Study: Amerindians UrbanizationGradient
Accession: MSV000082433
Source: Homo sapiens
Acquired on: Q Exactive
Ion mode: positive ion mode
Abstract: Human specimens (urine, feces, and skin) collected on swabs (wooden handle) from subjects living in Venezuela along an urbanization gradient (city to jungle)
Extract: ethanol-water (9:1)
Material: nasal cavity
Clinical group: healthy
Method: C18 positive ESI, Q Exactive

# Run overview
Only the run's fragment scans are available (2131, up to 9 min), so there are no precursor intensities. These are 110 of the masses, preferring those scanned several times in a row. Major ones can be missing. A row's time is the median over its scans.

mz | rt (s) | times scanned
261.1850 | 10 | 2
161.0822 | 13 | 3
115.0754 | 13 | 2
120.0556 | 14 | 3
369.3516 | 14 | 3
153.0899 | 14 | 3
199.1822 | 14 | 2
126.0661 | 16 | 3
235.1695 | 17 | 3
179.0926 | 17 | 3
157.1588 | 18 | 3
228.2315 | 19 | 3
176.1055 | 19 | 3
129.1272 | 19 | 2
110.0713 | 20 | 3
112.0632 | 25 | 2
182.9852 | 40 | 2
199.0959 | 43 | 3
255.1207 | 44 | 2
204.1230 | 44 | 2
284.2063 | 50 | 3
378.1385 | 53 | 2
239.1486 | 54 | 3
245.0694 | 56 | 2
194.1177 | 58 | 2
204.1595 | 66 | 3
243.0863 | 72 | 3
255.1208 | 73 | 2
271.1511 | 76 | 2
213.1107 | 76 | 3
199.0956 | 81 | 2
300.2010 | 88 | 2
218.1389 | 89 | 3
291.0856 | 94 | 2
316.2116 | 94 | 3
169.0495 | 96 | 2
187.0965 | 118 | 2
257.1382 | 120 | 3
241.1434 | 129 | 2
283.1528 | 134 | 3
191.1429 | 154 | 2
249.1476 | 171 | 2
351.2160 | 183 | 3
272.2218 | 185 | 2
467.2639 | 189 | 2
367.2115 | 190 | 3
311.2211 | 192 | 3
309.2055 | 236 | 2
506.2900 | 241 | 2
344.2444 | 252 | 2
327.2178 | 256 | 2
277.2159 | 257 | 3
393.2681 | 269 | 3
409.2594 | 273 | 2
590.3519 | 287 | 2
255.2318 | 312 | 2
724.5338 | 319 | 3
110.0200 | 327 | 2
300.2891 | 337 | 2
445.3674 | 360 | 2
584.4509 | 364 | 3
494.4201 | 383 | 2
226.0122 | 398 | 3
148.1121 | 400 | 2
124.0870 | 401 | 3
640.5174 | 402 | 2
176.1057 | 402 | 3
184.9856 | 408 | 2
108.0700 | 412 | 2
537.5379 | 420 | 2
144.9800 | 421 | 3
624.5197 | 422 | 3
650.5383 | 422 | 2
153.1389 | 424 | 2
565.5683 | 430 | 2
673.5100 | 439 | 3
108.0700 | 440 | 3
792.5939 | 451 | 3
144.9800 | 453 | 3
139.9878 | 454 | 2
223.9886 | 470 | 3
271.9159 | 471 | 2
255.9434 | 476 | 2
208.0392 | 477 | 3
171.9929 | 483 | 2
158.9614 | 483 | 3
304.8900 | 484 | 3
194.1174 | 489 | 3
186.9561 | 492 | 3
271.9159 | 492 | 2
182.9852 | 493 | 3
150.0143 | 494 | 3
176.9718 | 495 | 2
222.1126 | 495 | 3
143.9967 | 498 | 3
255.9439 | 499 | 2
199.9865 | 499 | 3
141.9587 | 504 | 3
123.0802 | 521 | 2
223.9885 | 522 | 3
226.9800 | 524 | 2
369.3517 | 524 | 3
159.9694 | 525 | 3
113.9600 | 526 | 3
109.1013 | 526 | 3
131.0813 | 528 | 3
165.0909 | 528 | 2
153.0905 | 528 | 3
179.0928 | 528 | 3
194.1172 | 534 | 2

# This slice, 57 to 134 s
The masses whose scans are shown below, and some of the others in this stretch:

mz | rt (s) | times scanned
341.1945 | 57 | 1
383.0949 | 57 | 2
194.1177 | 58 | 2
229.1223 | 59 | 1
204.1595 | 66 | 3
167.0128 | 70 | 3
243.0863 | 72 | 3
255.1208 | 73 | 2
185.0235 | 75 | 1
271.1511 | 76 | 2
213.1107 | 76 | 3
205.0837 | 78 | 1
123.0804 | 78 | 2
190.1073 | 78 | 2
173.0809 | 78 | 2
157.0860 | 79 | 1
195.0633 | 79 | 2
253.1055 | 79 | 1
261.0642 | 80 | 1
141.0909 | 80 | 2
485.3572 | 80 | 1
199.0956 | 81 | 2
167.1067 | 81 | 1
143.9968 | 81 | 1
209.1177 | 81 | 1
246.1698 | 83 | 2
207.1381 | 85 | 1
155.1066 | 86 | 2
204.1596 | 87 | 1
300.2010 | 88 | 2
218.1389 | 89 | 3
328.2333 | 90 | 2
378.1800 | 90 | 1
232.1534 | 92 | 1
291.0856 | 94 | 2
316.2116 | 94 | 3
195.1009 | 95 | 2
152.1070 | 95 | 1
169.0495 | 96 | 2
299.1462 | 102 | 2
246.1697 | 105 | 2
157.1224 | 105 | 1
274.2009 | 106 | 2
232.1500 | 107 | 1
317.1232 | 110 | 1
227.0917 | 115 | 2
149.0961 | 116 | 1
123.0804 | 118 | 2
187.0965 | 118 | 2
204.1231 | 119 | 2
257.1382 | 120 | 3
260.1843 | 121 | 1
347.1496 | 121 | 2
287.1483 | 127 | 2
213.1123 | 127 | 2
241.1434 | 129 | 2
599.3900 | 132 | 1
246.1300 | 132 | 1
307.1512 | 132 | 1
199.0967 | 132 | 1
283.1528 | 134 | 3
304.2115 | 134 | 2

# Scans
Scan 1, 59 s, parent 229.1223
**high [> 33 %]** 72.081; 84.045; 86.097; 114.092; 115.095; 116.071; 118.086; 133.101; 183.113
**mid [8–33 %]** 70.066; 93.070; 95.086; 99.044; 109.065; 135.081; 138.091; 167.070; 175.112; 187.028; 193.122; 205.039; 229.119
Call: Fragments with one fitting formula: 95.086 C7H11+, 93.070 C7H9+, 86.097 C5H12N+, 72.081 C4H10N+, 70.066 C4H8N+.

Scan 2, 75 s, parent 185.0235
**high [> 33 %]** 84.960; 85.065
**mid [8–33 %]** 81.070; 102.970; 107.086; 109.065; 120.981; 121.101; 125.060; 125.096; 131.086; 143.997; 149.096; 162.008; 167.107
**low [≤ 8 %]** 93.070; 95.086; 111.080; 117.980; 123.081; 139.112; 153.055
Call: Probably not a sample metabolite as such: calcium adduct ion, CaC6H8N3Na+. A better scan would help confirm this. Confidence 0.72.

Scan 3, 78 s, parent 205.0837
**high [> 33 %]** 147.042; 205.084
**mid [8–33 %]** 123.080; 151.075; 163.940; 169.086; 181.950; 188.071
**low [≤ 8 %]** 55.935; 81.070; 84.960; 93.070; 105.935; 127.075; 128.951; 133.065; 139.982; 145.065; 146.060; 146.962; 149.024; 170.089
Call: Tentative composition C10H14NaO3+. Confidence 0.78.
Annotated peaks: 81.070: C6H9+; 127.075: C7H11O2+ (loss of C3H3NaO); 133.065: C9H9O+; 147.042: C7H8NaO2+ (loss of C3H6O); 151.075: C9H11O2+ (loss of CH3NaO); 169.086: C9H13O3+ (loss of CHNa); 205.084: C10H14NaO3+ precursor

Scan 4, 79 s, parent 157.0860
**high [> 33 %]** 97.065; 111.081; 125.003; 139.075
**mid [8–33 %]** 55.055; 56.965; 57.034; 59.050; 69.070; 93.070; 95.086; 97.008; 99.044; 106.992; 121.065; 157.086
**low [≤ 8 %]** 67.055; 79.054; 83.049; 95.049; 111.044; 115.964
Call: Ion C8H13O3+, likely [M+H]+ of C8H12O3; structure open. Confidence 0.86.
Annotated peaks: 55.055: C4H7+; 57.034: C3H5O+; 59.050: C3H7O+ (loss of C5H6O2); 67.055: C5H7+ (loss of C3H6O3); 69.070: C5H9+ (loss of C3H4O3); 79.054: C6H7+ (loss of C2H6O3); 83.049: C5H7O+ (loss of C3H6O2); 93.070: C7H9+ (loss of CH2O2 + H2O); 95.049: C6H7O+ (loss of C2H6O2); 95.086: C7H11+ (loss of CH2O3); 97.065: C6H9O+ (loss of C2H4O2); 99.044: C5H7O2+ (loss of C3H6O); 111.044: C6H7O2+ (loss of C2H6O); 111.081: C7H11O+ (loss of CH2O2); 121.065: C8H9O+ (loss of 2 H2O); 139.075: C8H11O2+ (loss of H2O); 157.086: C8H13O3+ precursor
Structure candidates for C8H12O3 [M+H]+, most likely first: 6-(2-oxopropyl)oxan-2-one, CC(=O)CC1CCCC(=O)O1 (0.14); 5-butanoyloxolan-2-one, CCCC(=O)C1CCC(=O)O1 (0.08); 3-(3-oxobutyl)oxolan-2-one, CC(=O)CCC1CCOC1=O (0.04); other (0.74)

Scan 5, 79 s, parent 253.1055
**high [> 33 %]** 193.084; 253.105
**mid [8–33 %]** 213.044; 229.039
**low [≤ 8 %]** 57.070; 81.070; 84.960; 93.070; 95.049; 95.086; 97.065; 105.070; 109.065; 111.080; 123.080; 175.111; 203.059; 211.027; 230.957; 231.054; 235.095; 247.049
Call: Tentative composition C11H18NaO5+. Confidence 0.74.
Annotated peaks: 57.070: C4H9+; 81.070: C6H9+; 93.070: C7H9+; 95.049: C6H7O+; 95.086: C7H11+; 97.065: C6H9O+; 105.070: C8H9+; 109.065: C7H9O+; 111.080: C7H11O+; 193.084: C9H14NaO3+ (loss of C2H4O2); 235.095: C11H16NaO4+ (loss of H2O); 253.105: C11H18NaO5+ precursor

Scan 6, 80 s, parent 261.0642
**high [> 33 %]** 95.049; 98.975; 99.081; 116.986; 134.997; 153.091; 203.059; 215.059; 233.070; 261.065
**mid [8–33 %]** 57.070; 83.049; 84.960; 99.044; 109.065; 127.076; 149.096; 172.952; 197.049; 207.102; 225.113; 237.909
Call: Probably not a sample metabolite as such: calcium adduct ion, CaC9H17O6+. Confidence 0.55.

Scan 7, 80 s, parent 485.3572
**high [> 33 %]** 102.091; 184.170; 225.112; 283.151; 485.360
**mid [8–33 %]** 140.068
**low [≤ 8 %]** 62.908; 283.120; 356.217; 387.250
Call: [M+H]+ of C26H48N2O6; a weak lead is CC1(C)CC(OC(=O)CCC(=O)OC2CC(C)(C)N(CCO)C(C)(C)C2)CC(C)(C)N1CCO or something close to it. Confidence 0.52.
Annotated peaks: 102.091: C5H12NO+; 184.170: C11H22NO+; 225.112: C12H17O4+; 387.250: C19H35N2O6+ (loss of C7H14); 485.360: C26H49N2O6+ precursor
Structure candidates for C26H48N2O6 [M+H]+, most likely first: CC1(C)CC(OC(=O)CCC(=O)OC2CC(C)(C)N(CCO)C(C)(C)C2)CC(C)(C)N1CCO (0.39); CCON1C(C)(C)CC(OC(=O)CCC(=O)OC2CC(C)(C)N(OCC)C(C)(C)C2)CC1(C)C (0.06); other (0.55)

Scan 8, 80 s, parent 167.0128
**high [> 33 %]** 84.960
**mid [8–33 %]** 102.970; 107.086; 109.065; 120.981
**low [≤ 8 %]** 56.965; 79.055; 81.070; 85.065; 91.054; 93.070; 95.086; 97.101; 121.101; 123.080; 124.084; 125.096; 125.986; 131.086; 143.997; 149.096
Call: Probably not a sample metabolite as such: calcium adduct ion, CaC5H7N2O2+. Confidence 0.54.

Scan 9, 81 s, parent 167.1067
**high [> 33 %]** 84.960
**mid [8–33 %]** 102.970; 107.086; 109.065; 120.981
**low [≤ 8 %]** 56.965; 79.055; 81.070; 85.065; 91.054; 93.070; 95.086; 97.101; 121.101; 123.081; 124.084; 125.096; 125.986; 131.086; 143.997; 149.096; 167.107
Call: Ion C10H15O2+, likely [M+H]+ of C10H14O2; structure open. Some main peaks are unassigned, so the spectrum may be mixed.

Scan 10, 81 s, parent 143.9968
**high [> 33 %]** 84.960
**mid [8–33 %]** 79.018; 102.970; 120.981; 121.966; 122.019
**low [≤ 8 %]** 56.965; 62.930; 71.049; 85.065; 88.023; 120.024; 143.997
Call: Reads as inorganic or metal-containing ion. Confidence 0.80.

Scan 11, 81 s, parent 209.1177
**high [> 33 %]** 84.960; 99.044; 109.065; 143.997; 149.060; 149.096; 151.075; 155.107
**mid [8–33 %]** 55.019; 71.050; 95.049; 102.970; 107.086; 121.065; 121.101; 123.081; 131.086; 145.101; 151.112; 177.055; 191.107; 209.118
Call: Ion formula C12H17O3+; adduct and structure open. Confidence 1.00.
Annotated peaks: 55.019: C3H3O+; 71.050: C4H7O+; 95.049: C6H7O+; 99.044: C5H7O2+; 107.086: C8H11+; 109.065: C7H9O+; 121.065: C8H9O+ (loss of C4H8O2); 131.086: C10H11+ (loss of C2H6O3); 145.101: C11H13+ (loss of CH2O2 + H2O); 149.060: C9H9O2+ (loss of C3H8O); 149.096: C10H13O+ (loss of C2H4O2); 151.075: C9H11O2+ (loss of C3H6O); 151.112: C10H15O+ (loss of C2H2O2); 155.107: C9H15O2+ (loss of C3H2O); 191.107: C12H15O2+ (loss of H2O); 209.118: C12H17O3+ precursor

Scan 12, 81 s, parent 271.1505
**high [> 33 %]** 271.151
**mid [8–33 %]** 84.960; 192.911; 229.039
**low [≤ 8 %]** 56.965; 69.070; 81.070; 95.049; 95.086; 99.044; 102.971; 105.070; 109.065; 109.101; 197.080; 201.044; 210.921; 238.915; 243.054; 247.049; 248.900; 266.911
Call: Tentative composition C12H24NaO5+.

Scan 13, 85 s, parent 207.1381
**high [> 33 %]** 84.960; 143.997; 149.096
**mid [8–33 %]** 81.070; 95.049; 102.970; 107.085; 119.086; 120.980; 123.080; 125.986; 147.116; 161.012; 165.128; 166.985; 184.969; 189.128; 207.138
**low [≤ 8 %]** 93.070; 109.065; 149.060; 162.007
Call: Ion formula C13H19O2+; adduct and structure open. Some main peaks are unassigned, so the spectrum may be mixed.

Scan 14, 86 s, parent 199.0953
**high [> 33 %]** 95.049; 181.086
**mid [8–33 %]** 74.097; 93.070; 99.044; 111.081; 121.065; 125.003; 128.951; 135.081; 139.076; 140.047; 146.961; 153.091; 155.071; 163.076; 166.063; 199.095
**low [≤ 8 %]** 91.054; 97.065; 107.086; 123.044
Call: Ion C10H15O4+, likely [M+H]+ of C10H14O4; structure open. Confidence 0.88.
Annotated peaks: 91.054: C7H7+; 93.070: C7H9+; 95.049: C6H7O+; 97.065: C6H9O+; 99.044: C5H7O2+; 107.086: C8H11+ (loss of C2H4O4); 111.081: C7H11O+ (loss of C3H4O3); 121.065: C8H9O+ (loss of C2H6O3); 123.044: C7H7O2+ (loss of C3H8O2); 135.081: C9H11O+ (loss of CH2O2 + H2O); 139.076: C8H11O2+ (loss of C2H4O2); 140.047: C7H8O3+•; 153.091: C9H13O2+ (loss of CH2O2); 155.071: C8H11O3+ (loss of C2H4O); 163.076: C10H11O2+ (loss of 2 H2O); 181.086: C10H13O3+ (loss of H2O); 199.095: C10H15O4+ precursor

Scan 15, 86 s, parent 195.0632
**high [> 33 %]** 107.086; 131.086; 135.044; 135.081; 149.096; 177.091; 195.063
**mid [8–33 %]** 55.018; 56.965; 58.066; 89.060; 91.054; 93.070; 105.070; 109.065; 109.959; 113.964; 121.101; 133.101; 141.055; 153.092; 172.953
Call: Fragments with one fitting formula: 141.055 C7H9O3+, 93.070 C7H9+, 89.060 C4H9O2+, 58.066 C3H8N+, 55.018 C3H3O+.

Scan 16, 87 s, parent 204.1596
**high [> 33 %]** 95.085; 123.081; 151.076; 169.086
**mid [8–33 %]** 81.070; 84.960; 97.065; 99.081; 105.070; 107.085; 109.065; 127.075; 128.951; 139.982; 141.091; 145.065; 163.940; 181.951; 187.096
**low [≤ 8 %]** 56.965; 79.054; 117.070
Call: Ion C10H22NO3+, likely [M+NH4]+ of C10H18O3; structure open. Confidence 0.76.
Annotated peaks: 79.054: C6H7+; 81.070: C6H9+; 95.085: C7H11+; 97.065: C6H9O+; 99.081: C6H11O+; 105.070: C8H9+; 107.085: C8H11+; 109.065: C7H9O+; 127.075: C7H11O2+; 141.091: C8H13O2+

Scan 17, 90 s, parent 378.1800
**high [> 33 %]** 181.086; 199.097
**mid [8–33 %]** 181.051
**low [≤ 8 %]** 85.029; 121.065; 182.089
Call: Not annotated.

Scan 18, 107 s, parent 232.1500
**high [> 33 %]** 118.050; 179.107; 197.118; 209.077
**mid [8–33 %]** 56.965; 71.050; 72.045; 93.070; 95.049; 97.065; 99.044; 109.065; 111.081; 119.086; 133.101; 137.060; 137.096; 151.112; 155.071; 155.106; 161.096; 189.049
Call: Fragments with one fitting formula: 111.081 C7H11O+, 72.045 C3H6NO+, 71.050 C4H7O+.

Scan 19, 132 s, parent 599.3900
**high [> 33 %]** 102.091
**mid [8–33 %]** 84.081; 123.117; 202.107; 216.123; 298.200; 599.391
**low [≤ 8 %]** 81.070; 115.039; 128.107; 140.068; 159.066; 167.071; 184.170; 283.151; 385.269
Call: Fragments with one fitting formula: 123.117 C9H15+, 84.081 C5H10N+. Tentative formulas, best first: C31H55N2O9+, score 0.20.

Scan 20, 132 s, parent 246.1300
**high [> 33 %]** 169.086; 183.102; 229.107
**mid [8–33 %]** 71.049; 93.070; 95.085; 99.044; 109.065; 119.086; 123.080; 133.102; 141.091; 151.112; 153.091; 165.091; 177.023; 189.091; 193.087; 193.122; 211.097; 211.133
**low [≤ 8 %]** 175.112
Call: Fragments with one fitting formula: 119.086 C9H11+, 95.085 C7H11+, 93.070 C7H9+.

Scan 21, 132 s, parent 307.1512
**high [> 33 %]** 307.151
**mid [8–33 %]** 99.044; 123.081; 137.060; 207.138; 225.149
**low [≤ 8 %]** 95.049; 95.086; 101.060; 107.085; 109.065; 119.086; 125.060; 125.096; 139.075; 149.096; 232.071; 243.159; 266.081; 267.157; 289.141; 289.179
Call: Ion C15H24NaO5+, likely [M+Na]+ of C15H24O5; structure open. A better scan would help confirm this. Confidence 0.84.
Annotated peaks: 95.049: C6H7O+; 95.086: C7H11+; 99.044: C5H7O2+; 101.060: C5H9O2+; 107.085: C8H11+; 109.065: C7H9O+; 119.086: C9H11+; 125.060: C7H9O2+; 137.060: C8H9O2+; 139.075: C8H11O2+; 149.096: C10H13O+; 207.138: C13H19O2+; 225.149: C13H21O3+ (loss of C2H3NaO2); 243.159: C13H23O4+ (loss of C2HNaO); 289.141: C15H22NaO4+ (loss of H2O); 307.151: C15H24NaO5+ precursor
Structure candidates for C15H24O5 [M+Na]+, most likely first: Dihydroartemisinin, CC1CCC2C(C)C(O)OC3OC4(C)CCC1C32OO4 (0.08); CC(C=O)C1CCC(C)C2CCC(C)(O)OOC12C=O (0.04); other (0.88)

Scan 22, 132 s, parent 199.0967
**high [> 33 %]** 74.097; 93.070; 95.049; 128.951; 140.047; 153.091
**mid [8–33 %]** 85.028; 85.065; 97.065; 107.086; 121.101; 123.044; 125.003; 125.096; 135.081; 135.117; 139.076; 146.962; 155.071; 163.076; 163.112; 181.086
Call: Ion C10H15O4+, likely [M+H]+ of C10H14O4; structure open. A better scan would help confirm this. Confidence 0.78.
Annotated peaks: 85.028: C4H5O2+; 85.065: C5H9O+; 93.070: C7H9+; 95.049: C6H7O+; 97.065: C6H9O+; 107.086: C8H11+ (loss of C2H4O4); 123.044: C7H7O2+ (loss of C3H8O2); 135.081: C9H11O+ (loss of CH2O2 + H2O); 139.076: C8H11O2+ (loss of C2H4O2); 140.047: C7H8O3+•; 153.091: C9H13O2+ (loss of CH2O2); 155.071: C8H11O3+ (loss of C2H4O); 163.076: C10H11O2+ (loss of 2 H2O); 181.086: C10H13O3+ (loss of H2O)

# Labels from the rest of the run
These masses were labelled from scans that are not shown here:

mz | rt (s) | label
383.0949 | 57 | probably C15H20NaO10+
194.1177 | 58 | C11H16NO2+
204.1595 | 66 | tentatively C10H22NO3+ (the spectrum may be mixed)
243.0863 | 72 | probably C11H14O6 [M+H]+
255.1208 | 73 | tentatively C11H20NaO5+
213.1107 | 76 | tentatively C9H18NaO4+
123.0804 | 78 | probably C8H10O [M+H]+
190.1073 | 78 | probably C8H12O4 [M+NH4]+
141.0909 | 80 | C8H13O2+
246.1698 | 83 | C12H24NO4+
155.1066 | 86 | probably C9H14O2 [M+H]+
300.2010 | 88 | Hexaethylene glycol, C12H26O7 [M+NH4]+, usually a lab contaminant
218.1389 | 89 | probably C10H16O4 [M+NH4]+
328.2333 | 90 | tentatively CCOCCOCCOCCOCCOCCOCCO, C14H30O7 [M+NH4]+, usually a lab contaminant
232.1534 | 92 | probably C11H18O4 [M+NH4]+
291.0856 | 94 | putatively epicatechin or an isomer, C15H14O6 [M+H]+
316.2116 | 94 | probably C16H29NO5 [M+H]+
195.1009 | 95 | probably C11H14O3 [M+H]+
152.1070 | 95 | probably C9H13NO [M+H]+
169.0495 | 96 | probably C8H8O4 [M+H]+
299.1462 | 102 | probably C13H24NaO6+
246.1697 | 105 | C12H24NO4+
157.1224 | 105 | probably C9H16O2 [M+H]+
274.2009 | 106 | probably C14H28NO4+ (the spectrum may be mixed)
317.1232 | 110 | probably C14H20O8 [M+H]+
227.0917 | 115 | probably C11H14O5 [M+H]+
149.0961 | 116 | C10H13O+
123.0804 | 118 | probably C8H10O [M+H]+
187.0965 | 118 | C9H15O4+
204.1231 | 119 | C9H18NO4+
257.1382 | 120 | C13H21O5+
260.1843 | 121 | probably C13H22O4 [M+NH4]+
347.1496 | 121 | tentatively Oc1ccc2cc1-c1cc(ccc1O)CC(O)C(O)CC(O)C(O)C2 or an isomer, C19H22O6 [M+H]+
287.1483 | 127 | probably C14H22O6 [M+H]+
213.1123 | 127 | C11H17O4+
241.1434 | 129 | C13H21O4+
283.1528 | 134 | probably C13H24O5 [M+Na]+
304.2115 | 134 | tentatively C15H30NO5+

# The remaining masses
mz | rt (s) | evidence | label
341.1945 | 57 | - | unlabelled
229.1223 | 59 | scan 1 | unlabelled
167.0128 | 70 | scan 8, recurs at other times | probably a calcium adduct ion (perhaps background, or a peak's tail)
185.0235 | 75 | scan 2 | probably a calcium adduct ion
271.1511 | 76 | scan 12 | tentatively C12H24NaO5+
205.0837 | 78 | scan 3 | tentatively C10H14NaO3+
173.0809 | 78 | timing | probably [M+H]+ of the molecule that gives 190.1073 (C8H12O4)
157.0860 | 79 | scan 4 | probably C8H12O3 [M+H]+
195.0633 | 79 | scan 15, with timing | probably [M+Na]+ of the molecule that gives 190.1073 (C8H12O4)
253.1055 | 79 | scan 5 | tentatively C11H18NaO5+
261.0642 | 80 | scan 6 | probably a calcium adduct ion
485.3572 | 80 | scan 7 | tentatively CC1(C)CC(OC(=O)CCC(=O)OC2CC(C)(C)N(CCO)C(C)(C)C2)CC(C)(C)N1CCO or an isomer, C26H48N2O6 [M+H]+, usually a lab contaminant
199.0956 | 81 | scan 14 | probably C10H14O4 [M+H]+
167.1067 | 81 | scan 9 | probably C10H14O2 [M+H]+ (the spectrum may be mixed)
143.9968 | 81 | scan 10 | probably an inorganic or metal-containing ion
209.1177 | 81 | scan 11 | C12H17O3+
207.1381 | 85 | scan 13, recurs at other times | probably C13H19O2+ (the spectrum may be mixed) (perhaps background, or a peak's tail)
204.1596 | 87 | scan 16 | probably C10H18O3 [M+NH4]+
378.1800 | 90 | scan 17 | unlabelled
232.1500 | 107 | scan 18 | unlabelled
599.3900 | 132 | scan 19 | unlabelled
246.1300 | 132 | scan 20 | unlabelled
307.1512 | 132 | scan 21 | probably C15H24O5 [M+Na]+
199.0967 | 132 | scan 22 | probably C10H14O4 [M+H]+

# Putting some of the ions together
- At 78 s, 3 masses probably come from one molecule, C8H12O4: 190.1073 [M+NH4]+, 173.0809 [M+H]+ and 195.0633 [M+Na]+.